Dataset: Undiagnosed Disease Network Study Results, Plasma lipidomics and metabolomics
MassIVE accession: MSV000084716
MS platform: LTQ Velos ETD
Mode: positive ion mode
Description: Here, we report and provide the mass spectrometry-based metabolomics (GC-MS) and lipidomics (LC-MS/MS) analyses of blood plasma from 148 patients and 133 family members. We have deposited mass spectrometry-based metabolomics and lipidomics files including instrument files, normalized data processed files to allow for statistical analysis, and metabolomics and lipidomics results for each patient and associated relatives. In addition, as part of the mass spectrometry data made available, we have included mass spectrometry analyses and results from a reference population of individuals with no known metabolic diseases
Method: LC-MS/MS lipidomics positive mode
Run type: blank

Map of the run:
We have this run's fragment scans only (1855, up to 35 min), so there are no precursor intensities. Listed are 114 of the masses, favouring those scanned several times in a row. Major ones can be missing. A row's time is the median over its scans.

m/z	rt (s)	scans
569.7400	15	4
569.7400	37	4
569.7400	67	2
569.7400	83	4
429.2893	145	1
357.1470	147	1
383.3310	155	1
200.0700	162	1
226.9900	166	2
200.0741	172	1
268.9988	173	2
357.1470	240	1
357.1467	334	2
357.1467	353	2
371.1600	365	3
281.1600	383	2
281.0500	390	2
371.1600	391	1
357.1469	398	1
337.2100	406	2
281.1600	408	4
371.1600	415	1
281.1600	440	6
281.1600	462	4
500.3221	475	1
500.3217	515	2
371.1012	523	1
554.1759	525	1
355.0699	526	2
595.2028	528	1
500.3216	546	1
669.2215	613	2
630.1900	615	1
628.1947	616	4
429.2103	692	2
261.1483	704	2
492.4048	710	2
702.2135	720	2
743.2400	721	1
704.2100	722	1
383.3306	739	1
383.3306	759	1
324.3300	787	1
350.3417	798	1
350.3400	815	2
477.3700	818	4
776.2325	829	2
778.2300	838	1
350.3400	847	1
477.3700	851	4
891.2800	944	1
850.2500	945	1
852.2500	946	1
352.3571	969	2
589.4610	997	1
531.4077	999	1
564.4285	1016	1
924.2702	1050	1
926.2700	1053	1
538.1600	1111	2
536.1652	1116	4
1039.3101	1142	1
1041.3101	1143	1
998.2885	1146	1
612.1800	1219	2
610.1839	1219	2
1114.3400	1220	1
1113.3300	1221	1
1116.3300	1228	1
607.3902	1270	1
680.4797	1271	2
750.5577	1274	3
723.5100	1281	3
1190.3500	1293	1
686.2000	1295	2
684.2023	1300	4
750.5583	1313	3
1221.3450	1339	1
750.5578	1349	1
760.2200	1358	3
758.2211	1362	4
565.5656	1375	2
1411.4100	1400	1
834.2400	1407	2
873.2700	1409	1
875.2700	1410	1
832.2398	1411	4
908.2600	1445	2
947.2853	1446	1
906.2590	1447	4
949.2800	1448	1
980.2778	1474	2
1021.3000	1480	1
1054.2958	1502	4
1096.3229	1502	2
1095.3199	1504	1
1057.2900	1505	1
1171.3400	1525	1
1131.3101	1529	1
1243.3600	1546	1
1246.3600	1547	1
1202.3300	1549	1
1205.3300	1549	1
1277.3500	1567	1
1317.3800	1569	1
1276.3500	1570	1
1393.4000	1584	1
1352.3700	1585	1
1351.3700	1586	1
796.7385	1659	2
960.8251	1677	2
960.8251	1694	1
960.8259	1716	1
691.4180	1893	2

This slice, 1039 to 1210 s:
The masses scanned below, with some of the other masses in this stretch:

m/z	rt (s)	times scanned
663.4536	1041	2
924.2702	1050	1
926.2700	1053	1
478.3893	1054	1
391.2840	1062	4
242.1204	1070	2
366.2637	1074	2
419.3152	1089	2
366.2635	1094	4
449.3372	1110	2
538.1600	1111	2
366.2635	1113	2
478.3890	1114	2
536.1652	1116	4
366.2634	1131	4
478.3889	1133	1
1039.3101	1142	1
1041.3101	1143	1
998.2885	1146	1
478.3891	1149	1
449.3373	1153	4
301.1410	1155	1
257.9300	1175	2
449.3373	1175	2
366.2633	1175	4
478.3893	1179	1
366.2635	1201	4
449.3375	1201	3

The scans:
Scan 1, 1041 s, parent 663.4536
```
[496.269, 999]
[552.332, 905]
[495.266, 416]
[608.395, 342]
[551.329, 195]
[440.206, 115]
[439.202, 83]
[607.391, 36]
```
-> [M+H]+ of C42H63O4P, probably Tris(2,4-di-tert-butylphenyl)phosphate, CC(C)(C)c1ccc(OP(=O)(Oc2ccc(C(C)(C)C)cc2C(C)(C)C)Oc2ccc(C(C)(C)C)cc2C(C)(C)C)c(C(C)(C)C)c1. Likely class: Organic phosphoric acids and derivatives.
Ranked candidates for C42H63O4P [M+H]+: Tris(2,4-di-tert-butylphenyl)phosphate, CC(C)(C)c1ccc(OP(=O)(Oc2ccc(C(C)(C)C)cc2C(C)(C)C)Oc2ccc(C(C)(C)C)cc2C(C)(C)C)c(C(C)(C)C)c1 (82%); something else (18%)
Fragment ions: 439.202 C26H32O4P+; 495.266 C30H40O4P+; 551.329 C34H48O4P+; 552.332 C34H49O4P+•; 608.395 C38H57O4P+•

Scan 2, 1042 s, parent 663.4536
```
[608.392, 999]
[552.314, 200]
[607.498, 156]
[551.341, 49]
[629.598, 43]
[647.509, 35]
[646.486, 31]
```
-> Ion formula C42H64O4P+; adduct and structure open. This scan alone may not settle the call. Some main peaks are unassigned, so the spectrum may be mixed.

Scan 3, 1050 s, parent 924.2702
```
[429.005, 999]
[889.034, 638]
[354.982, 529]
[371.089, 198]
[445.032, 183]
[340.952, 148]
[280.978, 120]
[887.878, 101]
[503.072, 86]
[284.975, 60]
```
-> Reads as siloxane background ion. This scan alone may not settle the call.

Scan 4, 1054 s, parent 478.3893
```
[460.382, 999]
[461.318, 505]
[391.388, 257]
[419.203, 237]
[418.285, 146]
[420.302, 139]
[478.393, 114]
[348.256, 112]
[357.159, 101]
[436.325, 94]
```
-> Best ion formula, uncertain: C29H52NO4+. Some main peaks are unassigned, so the spectrum may be mixed.

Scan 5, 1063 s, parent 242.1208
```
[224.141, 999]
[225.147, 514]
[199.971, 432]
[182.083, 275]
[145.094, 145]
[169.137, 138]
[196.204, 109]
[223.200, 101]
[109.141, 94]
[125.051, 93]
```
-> Best ion formula, uncertain: C12H20NO2S+. This scan alone may not settle the call. Some main peaks are unassigned, so the spectrum may be mixed.

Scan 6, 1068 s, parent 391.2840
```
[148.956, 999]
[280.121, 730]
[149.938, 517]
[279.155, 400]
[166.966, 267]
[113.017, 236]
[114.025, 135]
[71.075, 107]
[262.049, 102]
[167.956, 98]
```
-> Ion formula C24H39O4+; adduct and structure open. This scan alone may not settle the call. Some main peaks are unassigned, so the spectrum may be mixed.

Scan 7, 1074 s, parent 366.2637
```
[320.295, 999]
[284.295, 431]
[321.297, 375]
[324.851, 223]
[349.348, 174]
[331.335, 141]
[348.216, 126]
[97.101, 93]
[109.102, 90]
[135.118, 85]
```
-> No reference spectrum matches. No confident formula. Fragments with one fitting formula: 135.118 C10H15+, 109.102 C8H13+, 97.101 C7H13+.

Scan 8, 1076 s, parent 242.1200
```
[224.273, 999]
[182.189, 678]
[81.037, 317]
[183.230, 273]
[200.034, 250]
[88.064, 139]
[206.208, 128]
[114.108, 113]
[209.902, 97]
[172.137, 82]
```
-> Best ion formula, uncertain: C12H20NO2S+. This scan alone may not settle the call. Some main peaks are unassigned, so the spectrum may be mixed.

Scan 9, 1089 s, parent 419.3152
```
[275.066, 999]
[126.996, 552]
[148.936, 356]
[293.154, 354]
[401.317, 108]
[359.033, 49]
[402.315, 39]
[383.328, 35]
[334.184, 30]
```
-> Ion formula C26H43O4+; adduct and structure open. This scan alone may not settle the call. Some main peaks are unassigned, so the spectrum may be mixed.

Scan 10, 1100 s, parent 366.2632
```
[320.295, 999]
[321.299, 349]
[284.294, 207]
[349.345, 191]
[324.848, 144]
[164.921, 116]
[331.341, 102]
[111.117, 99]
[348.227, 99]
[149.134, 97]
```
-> Best ion formula, uncertain: C21H36NO4+. This scan alone may not settle the call.

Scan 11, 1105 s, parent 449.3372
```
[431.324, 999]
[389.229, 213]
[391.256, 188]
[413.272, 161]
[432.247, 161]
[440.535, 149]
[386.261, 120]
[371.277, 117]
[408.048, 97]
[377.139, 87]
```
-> Best ion formula, uncertain: C26H45N2O4+.
Fragment ions: 391.256 C22H35N2O4+ loss of C4H10; 431.324 C26H43N2O3+ loss of H2O

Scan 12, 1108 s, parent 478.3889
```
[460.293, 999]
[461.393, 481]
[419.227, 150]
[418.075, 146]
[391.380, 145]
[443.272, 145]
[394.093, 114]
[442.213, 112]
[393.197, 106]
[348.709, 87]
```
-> Best ion formula, uncertain: C29H52NO4+. Some main peaks are unassigned, so the spectrum may be mixed.

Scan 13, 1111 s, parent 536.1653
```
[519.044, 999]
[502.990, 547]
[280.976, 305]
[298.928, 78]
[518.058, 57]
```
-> Reads as siloxane background ion. This scan alone may not settle the call.

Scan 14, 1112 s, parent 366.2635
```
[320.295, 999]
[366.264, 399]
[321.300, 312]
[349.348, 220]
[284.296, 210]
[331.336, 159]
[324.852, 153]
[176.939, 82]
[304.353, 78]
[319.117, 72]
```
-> Best ion formula, uncertain: C21H36NO4+. This scan alone may not settle the call.

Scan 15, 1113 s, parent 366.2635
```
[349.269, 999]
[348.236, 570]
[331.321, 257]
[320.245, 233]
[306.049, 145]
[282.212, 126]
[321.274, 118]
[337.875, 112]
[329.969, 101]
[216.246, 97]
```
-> Best ion formula, uncertain: C21H36NO4+. This scan alone may not settle the call. Some main peaks are unassigned, so the spectrum may be mixed.

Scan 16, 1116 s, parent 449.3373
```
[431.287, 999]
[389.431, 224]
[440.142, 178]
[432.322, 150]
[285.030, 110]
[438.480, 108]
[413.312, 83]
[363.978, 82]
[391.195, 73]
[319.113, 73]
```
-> Best ion formula, uncertain: C26H45N2O4+. This scan alone may not settle the call. Some main peaks are unassigned, so the spectrum may be mixed.

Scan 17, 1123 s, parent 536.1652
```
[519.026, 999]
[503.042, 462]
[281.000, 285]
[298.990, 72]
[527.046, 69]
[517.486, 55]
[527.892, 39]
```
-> Reads as siloxane background ion. This scan alone may not settle the call.

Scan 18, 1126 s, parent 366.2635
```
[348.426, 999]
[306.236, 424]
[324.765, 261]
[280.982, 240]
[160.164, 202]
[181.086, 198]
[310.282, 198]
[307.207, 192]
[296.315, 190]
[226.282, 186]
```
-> Best ion formula, uncertain: C21H36NO4+. Some main peaks are unassigned, so the spectrum may be mixed.

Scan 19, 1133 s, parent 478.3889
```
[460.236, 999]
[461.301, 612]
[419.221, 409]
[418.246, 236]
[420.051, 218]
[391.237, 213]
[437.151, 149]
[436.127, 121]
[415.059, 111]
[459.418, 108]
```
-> Best ion formula, uncertain: C29H52NO4+. This scan alone may not settle the call. Some main peaks are unassigned, so the spectrum may be mixed.

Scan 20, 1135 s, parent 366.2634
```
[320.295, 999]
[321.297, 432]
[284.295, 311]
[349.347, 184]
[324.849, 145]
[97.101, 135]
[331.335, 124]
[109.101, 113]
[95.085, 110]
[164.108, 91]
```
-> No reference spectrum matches. No confident formula. Fragments with one fitting formula: 164.108 C10H14NO+, 109.101 C8H13+, 97.101 C7H13+, 95.085 C7H11+.

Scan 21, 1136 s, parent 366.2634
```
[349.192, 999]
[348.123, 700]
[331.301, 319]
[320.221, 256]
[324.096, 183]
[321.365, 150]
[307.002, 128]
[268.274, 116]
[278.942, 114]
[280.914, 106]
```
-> Best ion formula, uncertain: C21H36NO4+. Some main peaks are unassigned, so the spectrum may be mixed.

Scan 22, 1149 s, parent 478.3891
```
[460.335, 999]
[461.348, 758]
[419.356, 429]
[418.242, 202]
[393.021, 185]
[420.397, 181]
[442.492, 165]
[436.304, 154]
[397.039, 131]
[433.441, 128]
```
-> Best ion formula, uncertain: C29H52NO4+. This scan alone may not settle the call. Some main peaks are unassigned, so the spectrum may be mixed.

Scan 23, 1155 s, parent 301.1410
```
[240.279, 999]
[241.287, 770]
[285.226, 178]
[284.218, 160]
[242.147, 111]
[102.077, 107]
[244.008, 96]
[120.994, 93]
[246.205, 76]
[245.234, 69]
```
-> Ion formula C16H22NaO4+; adduct and structure open. This ion alone may not settle the call. Some main peaks are unassigned, so the spectrum may be mixed.

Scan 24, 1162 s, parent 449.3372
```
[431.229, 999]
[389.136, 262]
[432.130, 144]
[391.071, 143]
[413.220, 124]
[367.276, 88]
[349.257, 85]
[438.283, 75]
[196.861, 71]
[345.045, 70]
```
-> Best ion formula, uncertain: C26H45N2O4+. This scan alone may not settle the call. Some main peaks are unassigned, so the spectrum may be mixed.

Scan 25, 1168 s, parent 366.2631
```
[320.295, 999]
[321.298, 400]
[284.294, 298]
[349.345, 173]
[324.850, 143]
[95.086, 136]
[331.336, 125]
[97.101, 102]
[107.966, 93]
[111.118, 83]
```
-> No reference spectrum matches. No confident formula. Fragments with one fitting formula: 111.118 C8H15+, 97.101 C7H13+, 95.086 C7H11+.

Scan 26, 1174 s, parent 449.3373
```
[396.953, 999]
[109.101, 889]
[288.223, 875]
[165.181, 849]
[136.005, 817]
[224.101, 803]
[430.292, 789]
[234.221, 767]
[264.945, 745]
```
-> Best ion formula, uncertain: C26H45N2O4+. This scan alone may not settle the call.

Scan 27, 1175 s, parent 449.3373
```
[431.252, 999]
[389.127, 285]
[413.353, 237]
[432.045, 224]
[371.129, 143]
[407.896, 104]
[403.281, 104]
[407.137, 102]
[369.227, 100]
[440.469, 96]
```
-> Best ion formula, uncertain: C26H45N2O4+. This scan alone may not settle the call. Some main peaks are unassigned, so the spectrum may be mixed.

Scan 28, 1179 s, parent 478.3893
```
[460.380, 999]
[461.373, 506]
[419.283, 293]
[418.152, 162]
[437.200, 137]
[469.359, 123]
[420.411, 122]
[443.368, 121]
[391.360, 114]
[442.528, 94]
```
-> Best ion formula, uncertain: C29H52NO4+. Some main peaks are unassigned, so the spectrum may be mixed.

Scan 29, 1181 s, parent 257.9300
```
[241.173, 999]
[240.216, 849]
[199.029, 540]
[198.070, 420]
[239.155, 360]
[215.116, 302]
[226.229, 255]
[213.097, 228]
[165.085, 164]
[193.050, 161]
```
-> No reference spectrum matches. No confident formula.

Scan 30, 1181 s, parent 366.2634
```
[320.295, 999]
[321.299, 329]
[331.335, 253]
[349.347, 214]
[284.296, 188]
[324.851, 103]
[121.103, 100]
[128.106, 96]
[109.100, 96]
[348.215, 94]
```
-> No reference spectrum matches. No confident formula.

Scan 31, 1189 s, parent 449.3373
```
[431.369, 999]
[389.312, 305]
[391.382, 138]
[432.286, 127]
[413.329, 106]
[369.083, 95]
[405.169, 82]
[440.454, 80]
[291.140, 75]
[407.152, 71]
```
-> Best ion formula, uncertain: C26H45N2O4+. This scan alone may not settle the call. Some main peaks are unassigned, so the spectrum may be mixed.

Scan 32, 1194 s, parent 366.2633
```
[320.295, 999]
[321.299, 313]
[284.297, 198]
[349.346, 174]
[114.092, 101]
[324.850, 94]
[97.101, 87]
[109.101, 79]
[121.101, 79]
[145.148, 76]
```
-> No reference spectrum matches. No confident formula. Fragments with one fitting formula: 121.101 C9H13+, 114.092 C6H12NO+, 109.101 C8H13+, 97.101 C7H13+.

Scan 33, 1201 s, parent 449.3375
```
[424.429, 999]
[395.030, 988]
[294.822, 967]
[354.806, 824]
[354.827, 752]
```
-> Best ion formula, uncertain: C26H45N2O4+. This scan alone may not settle the call.

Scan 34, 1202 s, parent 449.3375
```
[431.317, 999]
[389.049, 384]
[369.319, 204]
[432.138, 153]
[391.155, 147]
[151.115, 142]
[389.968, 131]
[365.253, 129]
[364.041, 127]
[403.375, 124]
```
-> Best ion formula, uncertain: C26H45N2O4+. This scan alone may not settle the call. Some main peaks are unassigned, so the spectrum may be mixed.

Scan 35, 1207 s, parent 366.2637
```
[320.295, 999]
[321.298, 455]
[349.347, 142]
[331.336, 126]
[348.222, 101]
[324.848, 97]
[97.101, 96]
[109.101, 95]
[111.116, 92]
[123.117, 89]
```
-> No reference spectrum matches. No confident formula. Fragments with one fitting formula: 123.117 C9H15+, 111.116 C8H15+, 109.101 C8H13+, 97.101 C7H13+.

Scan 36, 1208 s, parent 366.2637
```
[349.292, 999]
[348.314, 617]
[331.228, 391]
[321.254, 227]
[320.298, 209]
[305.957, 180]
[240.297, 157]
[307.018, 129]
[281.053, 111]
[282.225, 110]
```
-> Best ion formula, uncertain: C21H36NO4+. Some main peaks are unassigned, so the spectrum may be mixed.

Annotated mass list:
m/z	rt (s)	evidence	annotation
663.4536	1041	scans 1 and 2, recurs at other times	likely Tris(2,4-di-tert-butylphenyl)phosphate, C42H63O4P [M+H]+, usually a lab contaminant (perhaps background, or a peak's tail)
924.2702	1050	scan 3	probably a siloxane background ion
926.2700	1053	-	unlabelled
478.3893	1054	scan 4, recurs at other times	tentatively C29H52NO4+ (the spectrum may be mixed) (perhaps background, or a peak's tail)
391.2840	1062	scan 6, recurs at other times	probably C24H39O4+ (the spectrum may be mixed) (perhaps background, or a peak's tail)
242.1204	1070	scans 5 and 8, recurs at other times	tentatively C12H20NO2S+ (the spectrum may be mixed) (perhaps background, or a peak's tail)
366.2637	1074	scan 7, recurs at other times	unlabelled (perhaps background, or a peak's tail)
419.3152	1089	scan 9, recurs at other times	probably C26H43O4+ (the spectrum may be mixed) (perhaps background, or a peak's tail)
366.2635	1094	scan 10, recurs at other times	tentatively C21H36NO4+ (perhaps background, or a peak's tail)
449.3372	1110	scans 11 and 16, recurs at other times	tentatively C26H45N2O4+ (perhaps background, or a peak's tail)
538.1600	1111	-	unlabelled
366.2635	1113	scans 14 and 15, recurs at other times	tentatively C21H36NO4+ (perhaps background, or a peak's tail)
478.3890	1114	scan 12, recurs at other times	tentatively C29H52NO4+ (the spectrum may be mixed) (perhaps background, or a peak's tail)
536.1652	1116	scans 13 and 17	probably a siloxane background ion
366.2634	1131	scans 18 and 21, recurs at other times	tentatively C21H36NO4+ (the spectrum may be mixed) (perhaps background, or a peak's tail)
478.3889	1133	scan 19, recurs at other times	tentatively C29H52NO4+ (the spectrum may be mixed) (perhaps background, or a peak's tail)
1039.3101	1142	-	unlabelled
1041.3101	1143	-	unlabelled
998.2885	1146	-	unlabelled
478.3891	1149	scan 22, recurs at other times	tentatively C29H52NO4+ (the spectrum may be mixed) (perhaps background, or a peak's tail)
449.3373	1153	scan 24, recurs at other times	tentatively C26H45N2O4+ (the spectrum may be mixed) (perhaps background, or a peak's tail)
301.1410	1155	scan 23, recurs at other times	probably C16H22NaO4+ (the spectrum may be mixed) (perhaps background, or a peak's tail)
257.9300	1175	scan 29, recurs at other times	unlabelled (perhaps background, or a peak's tail)
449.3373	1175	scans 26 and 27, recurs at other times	tentatively C26H45N2O4+ (perhaps background, or a peak's tail)
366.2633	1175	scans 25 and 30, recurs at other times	unlabelled (perhaps background, or a peak's tail)
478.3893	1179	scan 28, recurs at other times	tentatively C29H52NO4+ (the spectrum may be mixed) (perhaps background, or a peak's tail)
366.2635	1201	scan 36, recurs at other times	tentatively C21H36NO4+ (the spectrum may be mixed) (perhaps background, or a peak's tail)
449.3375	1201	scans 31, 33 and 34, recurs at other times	tentatively C26H45N2O4+ (the spectrum may be mixed) (perhaps background, or a peak's tail)